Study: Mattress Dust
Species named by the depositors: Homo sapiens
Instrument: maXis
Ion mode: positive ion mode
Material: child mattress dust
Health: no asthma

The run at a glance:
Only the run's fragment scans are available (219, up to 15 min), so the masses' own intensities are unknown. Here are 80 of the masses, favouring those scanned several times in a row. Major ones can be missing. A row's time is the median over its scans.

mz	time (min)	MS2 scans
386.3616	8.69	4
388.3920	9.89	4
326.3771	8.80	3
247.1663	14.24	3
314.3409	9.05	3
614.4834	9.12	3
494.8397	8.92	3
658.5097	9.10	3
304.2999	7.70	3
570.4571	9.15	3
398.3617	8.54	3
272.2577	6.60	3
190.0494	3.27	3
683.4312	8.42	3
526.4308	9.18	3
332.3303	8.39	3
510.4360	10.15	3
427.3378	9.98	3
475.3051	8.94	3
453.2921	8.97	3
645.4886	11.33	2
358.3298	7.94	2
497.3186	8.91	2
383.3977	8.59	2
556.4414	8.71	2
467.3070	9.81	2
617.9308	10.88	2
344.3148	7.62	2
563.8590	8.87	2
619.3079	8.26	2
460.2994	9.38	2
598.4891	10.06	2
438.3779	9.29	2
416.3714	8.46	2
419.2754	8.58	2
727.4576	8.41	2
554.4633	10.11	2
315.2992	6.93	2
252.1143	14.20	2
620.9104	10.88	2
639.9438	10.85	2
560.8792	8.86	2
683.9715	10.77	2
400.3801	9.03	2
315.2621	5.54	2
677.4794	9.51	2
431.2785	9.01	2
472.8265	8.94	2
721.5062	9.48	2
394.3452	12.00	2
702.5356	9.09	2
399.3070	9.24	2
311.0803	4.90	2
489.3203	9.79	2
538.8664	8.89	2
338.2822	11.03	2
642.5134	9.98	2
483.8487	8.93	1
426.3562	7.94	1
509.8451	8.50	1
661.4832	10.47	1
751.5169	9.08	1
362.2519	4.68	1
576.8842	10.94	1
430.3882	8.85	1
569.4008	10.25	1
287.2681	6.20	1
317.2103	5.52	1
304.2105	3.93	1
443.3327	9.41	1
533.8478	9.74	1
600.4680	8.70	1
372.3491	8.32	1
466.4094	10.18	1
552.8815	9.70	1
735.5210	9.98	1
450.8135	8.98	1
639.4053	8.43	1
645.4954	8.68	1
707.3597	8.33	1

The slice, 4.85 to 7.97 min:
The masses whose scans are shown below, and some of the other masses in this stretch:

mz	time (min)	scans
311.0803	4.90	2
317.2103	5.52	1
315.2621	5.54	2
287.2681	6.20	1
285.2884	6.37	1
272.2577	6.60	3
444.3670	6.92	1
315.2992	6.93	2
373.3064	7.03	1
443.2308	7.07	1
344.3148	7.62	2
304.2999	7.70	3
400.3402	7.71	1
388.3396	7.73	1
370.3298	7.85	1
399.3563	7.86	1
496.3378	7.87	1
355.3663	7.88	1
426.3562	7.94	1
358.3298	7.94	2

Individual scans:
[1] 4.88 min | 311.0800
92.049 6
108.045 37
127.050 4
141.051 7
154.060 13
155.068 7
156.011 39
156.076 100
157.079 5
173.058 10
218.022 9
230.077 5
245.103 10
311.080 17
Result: Likely Sulfadimethoxine, COc1cc(NS(=O)(=O)c2ccc(N)cc2)nc(OC)n1 (C12H14N4O4S, [M+H]+). Confidence 0.78. Likely class: Benzene and substituted derivatives.
Assigned peaks: m/z 311.080 C12H15N4O4S+ (precursor); m/z 245.103 C12H13N4O2+ loss of H2O2S; m/z 156.076 C6H10N3O2+ (piece *Nc1cc(OC)nc(OC)n1); m/z 156.011 C6H6NO2S+ (piece *S(=O)(=O)c1ccc(N)cc1); m/z 154.060 C6H8N3O2+ (piece *Nc1cc(OC)nc(OC)n1); m/z 127.050 C5H7N2O2+; m/z 108.045 C6H6NO+; m/z 92.049 C6H6N+ (piece *c1ccc(N)cc1)
Possible structures for C12H14N4O4S [M+H]+ (probability): Sulfadimethoxine, COc1cc(NS(=O)(=O)c2ccc(N)cc2)nc(OC)n1 78%; sulphamoprine, COc1cc(OC)nc(NS(=O)(=O)c2ccc(N)cc2)n1 9%; Sulfadoxine, COc1ncnc(NS(=O)(=O)c2ccc(N)cc2)c1OC 5%; other 8%

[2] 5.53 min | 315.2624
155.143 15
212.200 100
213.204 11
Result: [M+H]+ of C17H34N2O3; best candidate, uncertain: 2-[3-(decanoylamino)propyl-dimethylazaniumyl]acetate, CCCCCCCCCC(=O)NCCC[N+](C)(C)CC(=O)[O-]. Confidence 0.54.
Assigned peaks: m/z 212.200 C13H26NO+; m/z 155.143 C10H19O+
Possible structures for C17H34N2O3 [M+H]+ (probability): 2-[3-(decanoylamino)propyl-dimethylazaniumyl]acetate, CCCCCCCCCC(=O)NCCC[N+](C)(C)CC(=O)[O-] 54%; other 46%

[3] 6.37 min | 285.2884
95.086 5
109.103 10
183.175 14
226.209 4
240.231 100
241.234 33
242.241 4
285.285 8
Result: Likely N-[3-(Dimethylamino)propyl]dodecanamide, CCCCCCCCCCCC(=O)NCCCN(C)C or a close isomer (C17H36N2O, [M+H]+). Confidence 0.90. Likely class: Fatty Acyls.
Assigned peaks: m/z 240.231 C15H30NO+ loss of C2H7N; m/z 183.175 C12H23O+; m/z 109.103 C8H13+; m/z 95.086 C7H11+

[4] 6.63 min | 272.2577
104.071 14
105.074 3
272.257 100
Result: The ion is C16H34NO2+. Confidence 1.00.
Assigned peaks: m/z 272.257 C16H34NO2+ (precursor); m/z 104.071 C4H10NO2+

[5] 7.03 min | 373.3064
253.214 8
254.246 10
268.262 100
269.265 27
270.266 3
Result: Likely CCCCCCCCCCCCCC(=O)NCCN(CCO)CC(=O)O or a close isomer (C20H40N2O4, [M+H]+). Confidence 0.75. Likely class: Carboxylic acids and derivatives. This scan alone may not settle the call.
Assigned peaks: m/z 268.262 C17H34NO+; m/z 254.246 C16H32NO+; m/z 253.214 C16H29O2+

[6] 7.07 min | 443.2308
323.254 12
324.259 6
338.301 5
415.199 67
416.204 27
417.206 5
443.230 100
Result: Best ion formula, uncertain: C28H31N2O3+. Confidence 0.85. Likely class: Benzopyrans.
Assigned peaks: m/z 443.230 C28H31N2O3+ (precursor); m/z 415.199 C26H27N2O3+ loss of C2H4

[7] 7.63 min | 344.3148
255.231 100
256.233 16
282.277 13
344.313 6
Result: Best ion formula, uncertain: C20H42NO3+. Confidence 0.74.
Assigned peaks: m/z 344.313 C20H42NO3+ (precursor); m/z 282.277 C18H36NO+ loss of C2H6O2; m/z 255.231 C16H31O2+ loss of C4H11NO

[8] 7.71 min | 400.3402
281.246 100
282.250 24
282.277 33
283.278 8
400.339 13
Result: Likely formula C23H46NO4 ([M]+, ion C23H46NO4+). Confidence 0.94.
Assigned peaks: m/z 400.339 C23H46NO4+ (precursor); m/z 282.277 C18H36NO+; m/z 281.246 C18H33O2+
Possible structures for C23H46NO4 [M]+ (probability): CCCCCCC=CCCCCCCCC(=O)OCC[N+](C)(CCO)CCO 25%; 2-[(3S)-3-acetyloxyhexadecanoyl]oxyethyl-trimethylazanium, CCCCCCCCCCCCCC(CC(=O)OCC[N+](C)(C)C)OC(C)=O 9%; other 66%

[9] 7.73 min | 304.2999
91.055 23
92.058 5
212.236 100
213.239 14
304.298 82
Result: Benzododecinium, CCCCCCCCCCCC[N+](C)(C)Cc1ccccc1 or a close isomer (C21H38N, [M]+). Confidence 0.97. Likely class: Benzene and substituted derivatives.
Assigned peaks: m/z 304.298 C21H38N+ (precursor); m/z 212.236 C14H30N+ loss of C7H8; m/z 91.055 C7H7+

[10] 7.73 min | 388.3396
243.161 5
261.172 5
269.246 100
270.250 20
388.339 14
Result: The ion is C22H46NO4+. This scan alone may not settle the call. Confidence 0.93.
Assigned peaks: m/z 388.339 C22H46NO4+ (precursor); m/z 269.246 C17H33O2+

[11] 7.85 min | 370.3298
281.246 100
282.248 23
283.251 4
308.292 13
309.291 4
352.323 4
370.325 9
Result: The ion is C22H44NO3+. Confidence 0.99.
Assigned peaks: m/z 308.292 C20H38NO+ loss of C2H6O2; m/z 281.246 C18H33O2+ loss of C4H11NO

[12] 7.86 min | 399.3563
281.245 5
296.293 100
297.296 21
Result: Likely pendecamaine, CCCCCCCCCCCCCCCC(=O)NCCC[N+](C)(C)CC(=O)[O-] or a close isomer (C23H46N2O3, [M+H]+). Confidence 0.80. Likely class: Carboxylic acids and derivatives.
Assigned peaks: m/z 296.293 C19H38NO+; m/z 281.245 C18H33O2+

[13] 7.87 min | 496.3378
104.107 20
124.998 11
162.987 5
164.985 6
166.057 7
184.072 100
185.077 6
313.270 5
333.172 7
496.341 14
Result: lysophosphatidylcholine; LPC 16:0; C24H50NO7P; [M+H]+.
Assigned peaks: m/z 496.341 C24H51NO7P+ (precursor); m/z 313.270 C19H37O3+; m/z 184.072 C5H15NO4P+; m/z 124.998 C2H6O4P+; m/z 104.107 C5H14NO+

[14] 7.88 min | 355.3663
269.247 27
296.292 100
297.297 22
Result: [M]+ of C22H47N2O; a weak lead is 3-(hexadecanoylamino)propyl-trimethylazanium, CCCCCCCCCCCCCCCC(=O)NCCC[N+](C)(C)C or something close to it. Confidence 0.51. Likely class: Fatty Acyls.
Assigned peaks: m/z 296.292 C19H38NO+ loss of C3H9N

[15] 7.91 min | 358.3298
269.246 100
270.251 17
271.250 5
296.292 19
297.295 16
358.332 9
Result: The ion is C21H44NO3+. Confidence 0.99. Likely class: Fatty Acyls.
Assigned peaks: m/z 358.332 C21H44NO3+ (precursor); m/z 296.292 C19H38NO+ loss of C2H6O2; m/z 269.246 C17H33O2+ loss of C4H11NO

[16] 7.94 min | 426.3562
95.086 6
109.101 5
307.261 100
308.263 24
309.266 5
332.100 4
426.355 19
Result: Candidate ion formulas, none certain: C25H48NO4+ 0.27.

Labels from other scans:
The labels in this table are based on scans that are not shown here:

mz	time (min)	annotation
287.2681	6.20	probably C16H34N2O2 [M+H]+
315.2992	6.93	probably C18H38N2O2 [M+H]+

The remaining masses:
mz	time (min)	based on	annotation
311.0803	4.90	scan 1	likely Sulfadimethoxine, C12H14N4O4S [M+H]+, often an added standard
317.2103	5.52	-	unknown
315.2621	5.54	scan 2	tentatively 2-[3-(decanoylamino)propyl-dimethylazaniumyl]acetate, C17H34N2O3 [M+H]+, usually a lab contaminant
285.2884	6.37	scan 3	likely N-[3-(Dimethylamino)propyl]dodecanamide or an isomer, C17H36N2O [M+H]+, usually a lab contaminant
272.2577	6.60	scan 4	C16H34NO2+
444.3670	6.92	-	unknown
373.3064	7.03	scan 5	likely CCCCCCCCCCCCCC(=O)NCCN(CCO)CC(=O)O or an isomer, C20H40N2O4 [M+H]+, usually a lab contaminant
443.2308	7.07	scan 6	tentatively C28H31N2O3+
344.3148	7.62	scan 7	tentatively C20H42NO3+
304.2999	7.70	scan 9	Benzododecinium or an isomer, C21H38N [M]+, usually a lab contaminant
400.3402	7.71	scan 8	probably C23H46NO4 [M]+
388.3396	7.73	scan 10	probably C22H46NO4+
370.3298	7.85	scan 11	C22H44NO3+
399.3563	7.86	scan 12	likely pendecamaine or an isomer, C23H46N2O3 [M+H]+, usually a lab contaminant
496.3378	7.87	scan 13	LPC 16:0, C24H50NO7P [M+H]+
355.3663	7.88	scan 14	tentatively 3-(hexadecanoylamino)propyl-trimethylazanium or an isomer, C22H47N2O [M]+, usually a lab contaminant
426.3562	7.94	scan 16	unknown
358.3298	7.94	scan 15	C21H44NO3+